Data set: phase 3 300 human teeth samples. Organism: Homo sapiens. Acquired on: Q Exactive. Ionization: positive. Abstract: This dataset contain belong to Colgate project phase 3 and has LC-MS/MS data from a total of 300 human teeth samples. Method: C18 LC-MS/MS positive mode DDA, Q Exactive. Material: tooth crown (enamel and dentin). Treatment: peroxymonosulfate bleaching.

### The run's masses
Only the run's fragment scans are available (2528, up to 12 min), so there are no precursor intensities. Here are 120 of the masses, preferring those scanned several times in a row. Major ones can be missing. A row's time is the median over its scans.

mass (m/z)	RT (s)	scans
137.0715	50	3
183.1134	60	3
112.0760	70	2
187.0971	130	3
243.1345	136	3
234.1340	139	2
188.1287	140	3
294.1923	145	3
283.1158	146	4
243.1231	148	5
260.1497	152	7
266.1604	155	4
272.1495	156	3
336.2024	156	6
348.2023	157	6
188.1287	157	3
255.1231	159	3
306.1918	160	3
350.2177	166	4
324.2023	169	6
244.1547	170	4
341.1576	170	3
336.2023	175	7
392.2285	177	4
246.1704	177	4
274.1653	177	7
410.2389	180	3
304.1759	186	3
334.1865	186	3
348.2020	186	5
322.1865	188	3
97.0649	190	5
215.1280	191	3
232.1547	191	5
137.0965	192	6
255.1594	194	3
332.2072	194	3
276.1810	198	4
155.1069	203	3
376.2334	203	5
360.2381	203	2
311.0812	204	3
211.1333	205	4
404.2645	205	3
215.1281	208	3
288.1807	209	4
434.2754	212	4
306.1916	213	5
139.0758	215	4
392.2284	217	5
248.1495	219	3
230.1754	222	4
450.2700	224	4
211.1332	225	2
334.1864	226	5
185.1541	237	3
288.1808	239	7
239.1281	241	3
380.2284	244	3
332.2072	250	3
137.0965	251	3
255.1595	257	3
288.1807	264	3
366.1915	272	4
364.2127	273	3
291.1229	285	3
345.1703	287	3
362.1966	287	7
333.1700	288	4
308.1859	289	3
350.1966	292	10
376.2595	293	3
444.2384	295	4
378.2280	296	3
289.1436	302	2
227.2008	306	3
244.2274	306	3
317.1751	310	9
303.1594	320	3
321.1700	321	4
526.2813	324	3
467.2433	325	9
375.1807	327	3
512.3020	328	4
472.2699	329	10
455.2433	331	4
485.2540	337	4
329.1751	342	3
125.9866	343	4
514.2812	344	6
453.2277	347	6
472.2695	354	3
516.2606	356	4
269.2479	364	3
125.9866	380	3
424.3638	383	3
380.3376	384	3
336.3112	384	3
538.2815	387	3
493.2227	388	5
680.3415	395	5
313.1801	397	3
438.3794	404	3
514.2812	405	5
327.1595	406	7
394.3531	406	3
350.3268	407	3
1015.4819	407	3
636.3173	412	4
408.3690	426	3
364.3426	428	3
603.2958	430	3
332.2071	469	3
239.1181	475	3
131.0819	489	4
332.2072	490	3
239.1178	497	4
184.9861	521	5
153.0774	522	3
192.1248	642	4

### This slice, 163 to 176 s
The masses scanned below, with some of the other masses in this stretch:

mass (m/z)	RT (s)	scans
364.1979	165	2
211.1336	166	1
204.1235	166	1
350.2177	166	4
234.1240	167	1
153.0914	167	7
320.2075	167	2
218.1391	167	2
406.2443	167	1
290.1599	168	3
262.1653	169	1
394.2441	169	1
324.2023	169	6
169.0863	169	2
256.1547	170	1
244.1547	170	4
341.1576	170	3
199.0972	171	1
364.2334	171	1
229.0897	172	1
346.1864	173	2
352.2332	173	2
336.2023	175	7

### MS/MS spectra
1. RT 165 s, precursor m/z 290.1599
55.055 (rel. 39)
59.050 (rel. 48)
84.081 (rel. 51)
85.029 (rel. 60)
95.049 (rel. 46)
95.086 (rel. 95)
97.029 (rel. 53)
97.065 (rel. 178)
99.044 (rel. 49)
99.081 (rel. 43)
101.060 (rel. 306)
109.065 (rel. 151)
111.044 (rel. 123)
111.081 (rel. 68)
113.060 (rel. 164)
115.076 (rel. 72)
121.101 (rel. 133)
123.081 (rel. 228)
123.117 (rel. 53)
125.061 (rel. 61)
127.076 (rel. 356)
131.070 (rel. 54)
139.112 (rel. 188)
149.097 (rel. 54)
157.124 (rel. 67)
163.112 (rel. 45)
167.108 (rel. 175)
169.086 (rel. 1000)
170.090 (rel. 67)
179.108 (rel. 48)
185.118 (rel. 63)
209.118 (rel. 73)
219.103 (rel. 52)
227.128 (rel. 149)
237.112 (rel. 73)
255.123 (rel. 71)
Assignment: Likely formula C13H20O6 ([M+NH4]+, ion C13H24NO6+).
Peaks:
59.050: C3H7O+
85.029: C4H5O2+
95.049: C6H7O+
95.086: C7H11+
97.029: C5H5O2+
97.065: C6H9O+
99.044: C5H7O2+
99.081: C6H11O+
101.060: C5H9O2+
109.065: C7H9O+
111.044: C6H7O2+
111.081: C7H11O+
113.060: C6H9O2+
115.076: C6H11O2+
121.101: C9H13+
123.117: C9H15+
125.061: C7H9O2+
127.076: C7H11O2+
131.070: C6H11O3+
139.112: C9H15O+
149.097: C10H13O+
157.124: C9H17O2+
163.112: C11H15O+
167.108: C10H15O2+
169.086: C9H13O3+
179.108: C11H15O2+
185.118: C10H17O3+
209.118: C12H17O3+
219.103: C13H15O3+
227.128: C12H19O4+ (loss of CH5NO2)
255.123: C13H19O5+ (loss of H2O + NH3)

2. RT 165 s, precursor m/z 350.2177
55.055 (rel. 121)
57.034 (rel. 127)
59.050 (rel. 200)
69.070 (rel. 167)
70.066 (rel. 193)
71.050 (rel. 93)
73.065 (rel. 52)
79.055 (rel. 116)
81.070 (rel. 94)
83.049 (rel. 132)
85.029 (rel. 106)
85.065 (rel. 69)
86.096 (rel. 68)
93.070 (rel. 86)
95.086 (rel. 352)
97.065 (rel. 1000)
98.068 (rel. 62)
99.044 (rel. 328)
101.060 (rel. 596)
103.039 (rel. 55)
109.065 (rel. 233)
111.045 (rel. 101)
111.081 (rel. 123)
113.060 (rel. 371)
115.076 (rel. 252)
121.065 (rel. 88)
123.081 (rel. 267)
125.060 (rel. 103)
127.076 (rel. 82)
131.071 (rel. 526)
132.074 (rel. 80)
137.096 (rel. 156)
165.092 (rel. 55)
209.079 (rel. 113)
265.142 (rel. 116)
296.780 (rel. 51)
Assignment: Likely formula C16H28O7 ([M+NH4]+, ion C16H32NO7+).
Peaks:
55.055: C4H7+
57.034: C3H5O+
59.050: C3H7O+
69.070: C5H9+
71.050: C4H7O+
73.065: C4H9O+
79.055: C6H7+
81.070: C6H9+
83.049: C5H7O+
85.029: C4H5O2+
85.065: C5H9O+
93.070: C7H9+
95.086: C7H11+
97.065: C6H9O+
99.044: C5H7O2+
101.060: C5H9O2+
103.039: C4H7O3+
109.065: C7H9O+
111.045: C6H7O2+
111.081: C7H11O+
113.060: C6H9O2+
115.076: C6H11O2+
121.065: C8H9O+
125.060: C7H9O2+
127.076: C7H11O2+
131.071: C6H11O3+
137.096: C9H13O+
165.092: C10H13O2+

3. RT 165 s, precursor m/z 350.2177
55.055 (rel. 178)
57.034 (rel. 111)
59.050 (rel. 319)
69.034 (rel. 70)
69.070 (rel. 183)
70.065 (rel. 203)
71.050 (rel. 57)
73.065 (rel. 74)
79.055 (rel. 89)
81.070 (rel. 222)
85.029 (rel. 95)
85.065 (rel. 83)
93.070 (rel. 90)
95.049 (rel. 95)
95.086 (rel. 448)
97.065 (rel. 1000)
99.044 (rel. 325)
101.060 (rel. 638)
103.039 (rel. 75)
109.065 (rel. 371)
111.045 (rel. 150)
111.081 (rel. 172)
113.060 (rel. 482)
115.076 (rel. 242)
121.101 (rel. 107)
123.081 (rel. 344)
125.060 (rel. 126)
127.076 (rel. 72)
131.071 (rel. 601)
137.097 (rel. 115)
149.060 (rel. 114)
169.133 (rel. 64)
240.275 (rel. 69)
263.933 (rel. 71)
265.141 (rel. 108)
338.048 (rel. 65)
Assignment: Ion formula C16H32NO7+; adduct and structure open.
Peaks:
55.055: C4H7+
57.034: C3H5O+
59.050: C3H7O+
69.034: C4H5O+
69.070: C5H9+
71.050: C4H7O+
73.065: C4H9O+
79.055: C6H7+
81.070: C6H9+
85.029: C4H5O2+
85.065: C5H9O+
93.070: C7H9+
95.049: C6H7O+
95.086: C7H11+
97.065: C6H9O+
99.044: C5H7O2+
101.060: C5H9O2+
103.039: C4H7O3+
109.065: C7H9O+
111.045: C6H7O2+
111.081: C7H11O+
113.060: C6H9O2+
115.076: C6H11O2+
121.101: C9H13+
125.060: C7H9O2+
127.076: C7H11O2+
131.071: C6H11O3+
137.097: C9H13O+
149.060: C9H9O2+

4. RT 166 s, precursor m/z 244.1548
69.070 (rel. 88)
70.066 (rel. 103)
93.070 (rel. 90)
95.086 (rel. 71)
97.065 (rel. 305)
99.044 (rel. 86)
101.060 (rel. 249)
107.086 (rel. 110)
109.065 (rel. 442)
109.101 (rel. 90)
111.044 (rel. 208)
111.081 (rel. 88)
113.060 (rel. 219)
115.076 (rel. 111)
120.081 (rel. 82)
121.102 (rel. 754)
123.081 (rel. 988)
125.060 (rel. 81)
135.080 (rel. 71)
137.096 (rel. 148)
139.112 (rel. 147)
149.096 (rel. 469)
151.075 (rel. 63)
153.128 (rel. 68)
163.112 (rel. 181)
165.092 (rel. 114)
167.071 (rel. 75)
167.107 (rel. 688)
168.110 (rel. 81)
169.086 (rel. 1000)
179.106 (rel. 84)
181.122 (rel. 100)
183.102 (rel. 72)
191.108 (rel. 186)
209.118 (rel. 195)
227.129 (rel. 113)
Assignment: Ion formula C12H22NO4+; adduct and structure open.
Peaks:
69.070: C5H9+
93.070: C7H9+
95.086: C7H11+
97.065: C6H9O+
99.044: C5H7O2+
101.060: C5H9O2+
107.086: C8H11+
109.065: C7H9O+
109.101: C8H13+
111.044: C6H7O2+
111.081: C7H11O+
113.060: C6H9O2+
115.076: C6H11O2+
121.102: C9H13+
125.060: C7H9O2+
135.080: C9H11O+
137.096: C9H13O+
139.112: C9H15O+
149.096: C10H13O+
151.075: C9H11O2+
153.128: C10H17O+ (loss of C2H5NO3)
163.112: C11H15O+
165.092: C10H13O2+
167.071: C9H11O3+
167.107: C10H15O2+ (loss of C2H7NO2)
169.086: C9H13O3+ (loss of C3H9NO)
179.106: C11H15O2+
181.122: C11H17O2+ (loss of CH5NO2)
183.102: C10H15O3+ (loss of C2H7NO)
191.108: C12H15O2+ (loss of 2 H2O + NH3)
209.118: C12H17O3+ (loss of H2O + NH3)
227.129: C12H19O4+ (loss of NH3)

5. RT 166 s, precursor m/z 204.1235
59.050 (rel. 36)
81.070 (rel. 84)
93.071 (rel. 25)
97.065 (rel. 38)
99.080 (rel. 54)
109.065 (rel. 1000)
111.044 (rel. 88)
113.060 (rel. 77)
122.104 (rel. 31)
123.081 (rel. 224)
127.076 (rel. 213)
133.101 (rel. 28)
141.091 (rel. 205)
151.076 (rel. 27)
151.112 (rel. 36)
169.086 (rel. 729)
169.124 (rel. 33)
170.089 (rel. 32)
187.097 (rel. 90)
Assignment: Ion formula C9H18NO4+; adduct and structure open. Class: Lactones.
Peaks:
81.070: C6H9+
99.080: C6H11O+
109.065: C7H9O+
111.044: C6H7O2+
113.060: C6H9O2+ (loss of C3H9NO2)
127.076: C7H11O2+ (loss of C2H7NO2)
141.091: C8H13O2+ (loss of CH5NO2)
169.086: C9H13O3+ (loss of H2O + NH3)
187.097: C9H15O4+ (loss of NH3)

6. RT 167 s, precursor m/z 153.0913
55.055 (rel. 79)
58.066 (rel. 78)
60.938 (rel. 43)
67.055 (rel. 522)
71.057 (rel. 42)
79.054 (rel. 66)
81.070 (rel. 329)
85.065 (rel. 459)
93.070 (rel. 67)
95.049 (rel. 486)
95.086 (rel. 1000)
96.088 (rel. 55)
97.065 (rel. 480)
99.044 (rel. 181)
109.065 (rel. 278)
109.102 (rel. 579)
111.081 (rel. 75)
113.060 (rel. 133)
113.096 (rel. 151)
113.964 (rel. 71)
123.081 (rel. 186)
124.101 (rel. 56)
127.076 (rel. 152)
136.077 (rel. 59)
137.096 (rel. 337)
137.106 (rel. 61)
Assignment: Ion formula C9H13O2+; adduct and structure open.
Peaks:
55.055: C4H7+ (loss of C5H6O2)
67.055: C5H7+ (loss of C4H6O2)
79.054: C6H7+ (loss of C3H6O2)
81.070: C6H9+ (loss of C3H4O2)
85.065: C5H9O+ (loss of C4H4O)
93.070: C7H9+ (loss of C2H4O2)
95.049: C6H7O+ (loss of C3H6O)
95.086: C7H11+ (loss of C2H2O2)
97.065: C6H9O+ (loss of C3H4O)
99.044: C5H7O2+ (loss of C4H6)
109.065: C7H9O+ (loss of C2H4O)
109.102: C8H13+ (loss of CO2)
111.081: C7H11O+ (loss of C2H2O)
113.060: C6H9O2+ (loss of C3H4)
127.076: C7H11O2+ (loss of C2H2)

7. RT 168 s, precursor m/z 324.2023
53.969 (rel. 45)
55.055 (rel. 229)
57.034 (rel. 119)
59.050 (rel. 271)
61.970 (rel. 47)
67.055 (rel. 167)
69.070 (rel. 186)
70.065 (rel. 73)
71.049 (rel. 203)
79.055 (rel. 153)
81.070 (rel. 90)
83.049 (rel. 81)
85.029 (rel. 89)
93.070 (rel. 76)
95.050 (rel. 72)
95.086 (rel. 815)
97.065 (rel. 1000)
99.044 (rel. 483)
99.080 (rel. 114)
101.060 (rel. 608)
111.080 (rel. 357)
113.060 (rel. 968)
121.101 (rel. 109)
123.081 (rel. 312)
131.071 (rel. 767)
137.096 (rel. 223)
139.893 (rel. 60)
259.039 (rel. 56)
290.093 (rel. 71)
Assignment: Likely formula C14H26O7 ([M+NH4]+, ion C14H30NO7+).
Peaks:
55.055: C4H7+
57.034: C3H5O+
59.050: C3H7O+
67.055: C5H7+
69.070: C5H9+
71.049: C4H7O+
79.055: C6H7+
81.070: C6H9+
83.049: C5H7O+
85.029: C4H5O2+
93.070: C7H9+
95.050: C6H7O+
95.086: C7H11+
97.065: C6H9O+
99.044: C5H7O2+
99.080: C6H11O+
101.060: C5H9O2+
111.080: C7H11O+
113.060: C6H9O2+
121.101: C9H13+
131.071: C6H11O3+
137.096: C9H13O+

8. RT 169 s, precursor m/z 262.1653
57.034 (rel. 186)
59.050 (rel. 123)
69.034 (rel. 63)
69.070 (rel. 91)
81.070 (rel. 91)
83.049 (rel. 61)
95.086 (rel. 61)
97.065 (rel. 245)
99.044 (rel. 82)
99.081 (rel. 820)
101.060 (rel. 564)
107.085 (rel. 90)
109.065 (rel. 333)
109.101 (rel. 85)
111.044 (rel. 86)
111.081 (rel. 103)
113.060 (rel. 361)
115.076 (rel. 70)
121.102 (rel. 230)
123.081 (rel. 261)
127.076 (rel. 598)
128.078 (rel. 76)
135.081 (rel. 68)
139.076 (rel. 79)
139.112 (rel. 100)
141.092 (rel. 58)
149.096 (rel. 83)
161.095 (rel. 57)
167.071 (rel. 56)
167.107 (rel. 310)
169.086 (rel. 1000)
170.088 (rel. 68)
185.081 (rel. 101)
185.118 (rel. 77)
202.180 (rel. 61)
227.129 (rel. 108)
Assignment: Ion formula C12H24NO5+; adduct and structure open.
Peaks:
57.034: C3H5O+
59.050: C3H7O+
69.034: C4H5O+
69.070: C5H9+
81.070: C6H9+
83.049: C5H7O+
95.086: C7H11+
97.065: C6H9O+
99.044: C5H7O2+
99.081: C6H11O+
101.060: C5H9O2+
107.085: C8H11+
109.065: C7H9O+
109.101: C8H13+
111.044: C6H7O2+
111.081: C7H11O+
113.060: C6H9O2+
115.076: C6H11O2+
121.102: C9H13+
127.076: C7H11O2+
135.081: C9H11O+
139.076: C8H11O2+
139.112: C9H15O+
141.092: C8H13O2+
149.096: C10H13O+
167.071: C9H11O3+
167.107: C10H15O2+
169.086: C9H13O3+
185.081: C9H13O4+
185.118: C10H17O3+ (loss of C2H7NO2)
227.129: C12H19O4+ (loss of H2O + NH3)

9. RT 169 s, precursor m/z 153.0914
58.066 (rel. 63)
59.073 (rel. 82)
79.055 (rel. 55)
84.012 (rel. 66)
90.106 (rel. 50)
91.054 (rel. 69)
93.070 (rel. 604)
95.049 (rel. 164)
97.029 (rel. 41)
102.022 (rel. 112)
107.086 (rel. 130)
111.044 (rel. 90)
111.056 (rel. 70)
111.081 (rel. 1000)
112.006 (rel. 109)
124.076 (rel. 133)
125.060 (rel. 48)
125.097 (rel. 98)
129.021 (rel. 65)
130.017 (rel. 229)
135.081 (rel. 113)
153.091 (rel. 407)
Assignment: Ion formula C9H13O2+; adduct and structure open.
Peaks:
79.055: C6H7+ (loss of C3H6O2)
91.054: C7H7+ (loss of C2H6O2)
93.070: C7H9+ (loss of C2H4O2)
95.049: C6H7O+ (loss of C3H6O)
97.029: C5H5O2+ (loss of C4H8)
107.086: C8H11+ (loss of CH2O2)
111.044: C6H7O2+ (loss of C3H6)
111.081: C7H11O+ (loss of C2H2O)
125.060: C7H9O2+ (loss of C2H4)
125.097: C8H13O+ (loss of CO)
135.081: C9H11O+ (loss of H2O)
153.091: C9H13O2+ precursor

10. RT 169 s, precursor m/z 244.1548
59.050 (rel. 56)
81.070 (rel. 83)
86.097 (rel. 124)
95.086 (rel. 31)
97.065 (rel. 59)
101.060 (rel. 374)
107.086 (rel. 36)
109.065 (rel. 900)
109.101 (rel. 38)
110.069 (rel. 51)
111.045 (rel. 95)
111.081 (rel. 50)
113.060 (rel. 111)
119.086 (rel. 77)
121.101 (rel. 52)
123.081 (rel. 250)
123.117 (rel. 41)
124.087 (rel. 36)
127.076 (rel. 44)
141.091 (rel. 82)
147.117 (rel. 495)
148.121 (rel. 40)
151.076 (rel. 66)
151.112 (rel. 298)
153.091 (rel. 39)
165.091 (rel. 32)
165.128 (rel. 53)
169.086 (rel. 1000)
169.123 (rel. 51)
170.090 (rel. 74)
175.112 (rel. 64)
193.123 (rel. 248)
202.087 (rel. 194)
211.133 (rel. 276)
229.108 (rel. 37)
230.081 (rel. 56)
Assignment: Likely formula C12H18O4 ([M+NH4]+, ion C12H22NO4+).
Peaks:
59.050: C3H7O+
81.070: C6H9+
97.065: C6H9O+
101.060: C5H9O2+
109.065: C7H9O+
111.045: C6H7O2+
111.081: C7H11O+
113.060: C6H9O2+
119.086: C9H11+
121.101: C9H13+
123.117: C9H15+
127.076: C7H11O2+
141.091: C8H13O2+
147.117: C11H15+
151.076: C9H11O2+
151.112: C10H15O+ (loss of C2H7NO3)
165.128: C11H17O+ (loss of CH5NO3)
169.086: C9H13O3+ (loss of C3H9NO)
169.123: C10H17O2+ (loss of C2H5NO2)

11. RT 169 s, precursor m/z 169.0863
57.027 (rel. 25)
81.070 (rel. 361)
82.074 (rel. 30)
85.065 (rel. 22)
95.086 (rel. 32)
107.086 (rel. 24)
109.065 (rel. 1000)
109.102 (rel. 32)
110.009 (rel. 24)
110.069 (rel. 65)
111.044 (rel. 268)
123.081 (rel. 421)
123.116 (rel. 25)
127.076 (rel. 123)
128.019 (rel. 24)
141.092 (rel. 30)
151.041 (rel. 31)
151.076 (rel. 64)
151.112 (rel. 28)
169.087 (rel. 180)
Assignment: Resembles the [M+H]+ spectrum of 4-hydroxy-3-methylbenzoic acid (Cc1cc(C(=O)O)ccc1O, m/z 153.0546); the precursor differs by +CH4. Formula C9H12O3, [M+H]+. The link is tentative.
Peaks:
81.070: C6H9+ (loss of C3H4O3)
95.086: C7H11+ (loss of C2H2O3)
107.086: C8H11+ (loss of CH2O3)
109.065: C7H9O+ (loss of C2H4O2)
111.044: C6H7O2+ (loss of C3H6O)
127.076: C7H11O2+ (loss of C2H2O)
141.092: C8H13O2+ (loss of CO)
151.076: C9H11O2+ (loss of H2O)
169.087: C9H13O3+ precursor

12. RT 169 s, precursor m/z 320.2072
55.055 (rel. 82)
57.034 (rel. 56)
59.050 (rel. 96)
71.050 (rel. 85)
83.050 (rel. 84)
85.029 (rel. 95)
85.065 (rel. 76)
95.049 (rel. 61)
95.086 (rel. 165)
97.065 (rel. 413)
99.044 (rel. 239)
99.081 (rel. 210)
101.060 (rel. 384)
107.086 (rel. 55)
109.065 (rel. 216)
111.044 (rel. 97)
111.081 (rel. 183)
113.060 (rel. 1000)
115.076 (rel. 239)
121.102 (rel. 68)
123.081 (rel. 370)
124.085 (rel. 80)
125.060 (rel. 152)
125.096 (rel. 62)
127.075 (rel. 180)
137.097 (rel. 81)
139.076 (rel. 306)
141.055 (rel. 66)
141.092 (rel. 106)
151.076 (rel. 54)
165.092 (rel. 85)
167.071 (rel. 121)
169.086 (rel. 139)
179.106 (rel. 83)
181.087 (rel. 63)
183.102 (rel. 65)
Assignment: Ion formula probably C15H30NO6+.
Peaks:
55.055: C4H7+
57.034: C3H5O+
59.050: C3H7O+
71.050: C4H7O+
83.050: C5H7O+
85.029: C4H5O2+
85.065: C5H9O+
95.049: C6H7O+
95.086: C7H11+
97.065: C6H9O+
99.044: C5H7O2+
99.081: C6H11O+
101.060: C5H9O2+
107.086: C8H11+
109.065: C7H9O+
111.044: C6H7O2+
111.081: C7H11O+
113.060: C6H9O2+
115.076: C6H11O2+
121.102: C9H13+
125.060: C7H9O2+
125.096: C8H13O+
127.075: C7H11O2+
137.097: C9H13O+
139.076: C8H11O2+
141.055: C7H9O3+
141.092: C8H13O2+
151.076: C9H11O2+
165.092: C10H13O2+
167.071: C9H11O3+
169.086: C9H13O3+

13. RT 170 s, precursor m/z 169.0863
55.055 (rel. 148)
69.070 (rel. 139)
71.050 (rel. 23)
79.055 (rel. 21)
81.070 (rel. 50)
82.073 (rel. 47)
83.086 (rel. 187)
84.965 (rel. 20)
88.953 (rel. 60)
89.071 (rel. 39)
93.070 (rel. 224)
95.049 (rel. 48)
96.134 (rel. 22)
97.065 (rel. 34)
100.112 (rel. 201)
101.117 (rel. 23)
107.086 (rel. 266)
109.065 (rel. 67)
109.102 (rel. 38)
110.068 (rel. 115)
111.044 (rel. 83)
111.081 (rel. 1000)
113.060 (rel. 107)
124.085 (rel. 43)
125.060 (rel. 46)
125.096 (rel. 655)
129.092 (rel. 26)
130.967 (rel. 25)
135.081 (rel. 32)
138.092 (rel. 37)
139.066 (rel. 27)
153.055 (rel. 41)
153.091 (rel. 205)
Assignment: Ion formula C9H13O3+; adduct and structure open.
Peaks:
55.055: C4H7+
69.070: C5H9+
81.070: C6H9+ (loss of C3H4O3)
83.086: C6H11+ (loss of C3H2O3)
93.070: C7H9+ (loss of C2H4O3)
95.049: C6H7O+ (loss of C3H6O2)
107.086: C8H11+ (loss of CH2O3)
109.065: C7H9O+ (loss of C2H4O2)
111.044: C6H7O2+ (loss of C3H6O)
111.081: C7H11O+ (loss of C2H2O2)
113.060: C6H9O2+ (loss of C3H4O)
125.060: C7H9O2+ (loss of C2H4O)
125.096: C8H13O+ (loss of CO2)
153.055: C8H9O3+ (loss of CH4)

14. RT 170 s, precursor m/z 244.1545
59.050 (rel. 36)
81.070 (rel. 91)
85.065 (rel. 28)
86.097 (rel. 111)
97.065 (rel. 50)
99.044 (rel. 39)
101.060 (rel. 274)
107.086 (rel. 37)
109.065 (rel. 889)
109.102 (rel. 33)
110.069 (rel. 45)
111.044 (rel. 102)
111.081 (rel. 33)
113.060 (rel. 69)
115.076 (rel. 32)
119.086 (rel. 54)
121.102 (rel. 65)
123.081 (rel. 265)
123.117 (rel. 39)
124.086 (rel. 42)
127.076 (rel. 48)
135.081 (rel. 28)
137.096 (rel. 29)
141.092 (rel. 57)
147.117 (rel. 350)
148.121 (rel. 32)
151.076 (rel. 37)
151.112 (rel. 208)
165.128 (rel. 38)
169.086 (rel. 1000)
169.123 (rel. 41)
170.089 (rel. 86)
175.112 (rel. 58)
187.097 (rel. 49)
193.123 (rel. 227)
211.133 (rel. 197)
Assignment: Likely formula C12H18O4 ([M+NH4]+, ion C12H22NO4+).
Peaks:
81.070: C6H9+
97.065: C6H9O+
101.060: C5H9O2+
109.065: C7H9O+
111.044: C6H7O2+
113.060: C6H9O2+
119.086: C9H11+
121.102: C9H13+
127.076: C7H11O2+
141.092: C8H13O2+
147.117: C11H15+
151.112: C10H15O+ (loss of C2H7NO3)
169.086: C9H13O3+ (loss of C3H9NO)
169.123: C10H17O2+ (loss of C2H5NO2)
187.097: C9H15O4+ (loss of C3H7N)

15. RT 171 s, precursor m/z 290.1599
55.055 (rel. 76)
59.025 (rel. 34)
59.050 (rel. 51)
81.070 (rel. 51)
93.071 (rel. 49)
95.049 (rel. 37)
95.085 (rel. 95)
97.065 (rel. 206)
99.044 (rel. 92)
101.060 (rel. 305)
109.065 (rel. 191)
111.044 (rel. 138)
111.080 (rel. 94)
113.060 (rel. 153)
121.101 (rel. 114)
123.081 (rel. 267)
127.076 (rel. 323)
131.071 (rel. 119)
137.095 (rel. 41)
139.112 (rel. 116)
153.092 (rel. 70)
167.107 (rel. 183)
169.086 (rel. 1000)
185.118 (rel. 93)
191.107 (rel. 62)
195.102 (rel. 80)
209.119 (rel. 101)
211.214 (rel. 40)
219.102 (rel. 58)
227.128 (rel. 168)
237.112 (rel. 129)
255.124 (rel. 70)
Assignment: Likely formula C13H20O6 ([M+NH4]+, ion C13H24NO6+).
Peaks:
55.055: C4H7+
59.050: C3H7O+
81.070: C6H9+
93.071: C7H9+
95.085: C7H11+
97.065: C6H9O+
99.044: C5H7O2+
101.060: C5H9O2+
109.065: C7H9O+
111.044: C6H7O2+
111.080: C7H11O+
113.060: C6H9O2+
121.101: C9H13+
127.076: C7H11O2+
131.071: C6H11O3+
139.112: C9H15O+
153.092: C9H13O2+
167.107: C10H15O2+
169.086: C9H13O3+
185.118: C10H17O3+
191.107: C12H15O2+
195.102: C11H15O3+
209.119: C12H17O3+
219.102: C13H15O3+
227.128: C12H19O4+ (loss of CH5NO2)
237.112: C13H17O4+ (loss of 2 H2O + NH3)
255.124: C13H19O5+ (loss of H2O + NH3)

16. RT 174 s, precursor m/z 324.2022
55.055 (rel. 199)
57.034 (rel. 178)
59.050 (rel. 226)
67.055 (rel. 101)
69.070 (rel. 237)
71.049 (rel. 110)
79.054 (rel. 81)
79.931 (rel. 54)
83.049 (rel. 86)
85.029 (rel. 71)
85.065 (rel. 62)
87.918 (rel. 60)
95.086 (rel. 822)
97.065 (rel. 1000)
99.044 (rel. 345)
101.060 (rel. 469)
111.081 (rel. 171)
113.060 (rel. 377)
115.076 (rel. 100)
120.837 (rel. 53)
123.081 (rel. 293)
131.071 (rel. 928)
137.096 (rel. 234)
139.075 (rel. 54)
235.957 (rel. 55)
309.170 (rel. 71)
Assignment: Likely formula C14H26O7 ([M+NH4]+, ion C14H30NO7+).
Peaks:
55.055: C4H7+
57.034: C3H5O+
59.050: C3H7O+
67.055: C5H7+
69.070: C5H9+
71.049: C4H7O+
79.054: C6H7+
83.049: C5H7O+
85.029: C4H5O2+
85.065: C5H9O+
95.086: C7H11+
97.065: C6H9O+
99.044: C5H7O2+
101.060: C5H9O2+
111.081: C7H11O+
113.060: C6H9O2+
115.076: C6H11O2+
131.071: C6H11O3+
137.096: C9H13O+
139.075: C8H11O2+

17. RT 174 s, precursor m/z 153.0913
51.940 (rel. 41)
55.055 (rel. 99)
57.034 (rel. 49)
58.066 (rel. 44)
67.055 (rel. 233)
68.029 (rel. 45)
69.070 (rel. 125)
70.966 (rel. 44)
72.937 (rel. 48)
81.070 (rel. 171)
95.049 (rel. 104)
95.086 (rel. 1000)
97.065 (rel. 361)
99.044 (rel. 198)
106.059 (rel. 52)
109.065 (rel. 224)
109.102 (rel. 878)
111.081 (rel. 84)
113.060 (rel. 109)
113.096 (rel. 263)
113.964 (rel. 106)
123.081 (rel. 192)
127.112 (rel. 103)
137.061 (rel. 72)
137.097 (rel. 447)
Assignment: Ion formula C9H13O2+; adduct and structure open.
Peaks:
55.055: C4H7+ (loss of C5H6O2)
57.034: C3H5O+ (loss of C6H8O)
67.055: C5H7+ (loss of C4H6O2)
69.070: C5H9+ (loss of C4H4O2)
81.070: C6H9+ (loss of C3H4O2)
95.049: C6H7O+ (loss of C3H6O)
95.086: C7H11+ (loss of C2H2O2)
97.065: C6H9O+ (loss of C3H4O)
99.044: C5H7O2+ (loss of C4H6)
109.065: C7H9O+ (loss of C2H4O)
109.102: C8H13+ (loss of CO2)
111.081: C7H11O+ (loss of C2H2O)
113.060: C6H9O2+ (loss of C3H4)
137.061: C8H9O2+ (loss of CH4)

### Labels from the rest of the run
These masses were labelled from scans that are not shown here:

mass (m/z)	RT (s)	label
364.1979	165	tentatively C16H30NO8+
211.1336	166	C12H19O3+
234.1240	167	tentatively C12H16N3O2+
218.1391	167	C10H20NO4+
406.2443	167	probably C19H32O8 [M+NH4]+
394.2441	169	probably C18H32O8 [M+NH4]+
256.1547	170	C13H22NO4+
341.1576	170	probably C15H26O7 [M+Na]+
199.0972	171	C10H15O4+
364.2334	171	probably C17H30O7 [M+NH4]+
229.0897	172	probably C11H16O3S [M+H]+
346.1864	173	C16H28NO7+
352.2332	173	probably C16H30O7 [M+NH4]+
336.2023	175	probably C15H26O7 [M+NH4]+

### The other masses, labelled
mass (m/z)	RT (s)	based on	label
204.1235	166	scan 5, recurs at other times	C9H18NO4+ (perhaps background, or a peak's tail)
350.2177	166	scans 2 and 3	probably C16H28O7 [M+NH4]+
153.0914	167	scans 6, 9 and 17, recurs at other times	C9H13O2+ (perhaps background, or a peak's tail)
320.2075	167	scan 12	tentatively C15H30NO6+
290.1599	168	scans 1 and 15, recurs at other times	probably C13H20O6 [M+NH4]+ (perhaps background, or a peak's tail)
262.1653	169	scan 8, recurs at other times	C12H24NO5+ (perhaps background, or a peak's tail)
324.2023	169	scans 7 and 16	probably C14H26O7 [M+NH4]+
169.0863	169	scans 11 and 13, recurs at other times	probably C9H12O3 [M+H]+ (perhaps background, or a peak's tail)
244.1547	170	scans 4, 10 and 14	probably C12H18O4 [M+NH4]+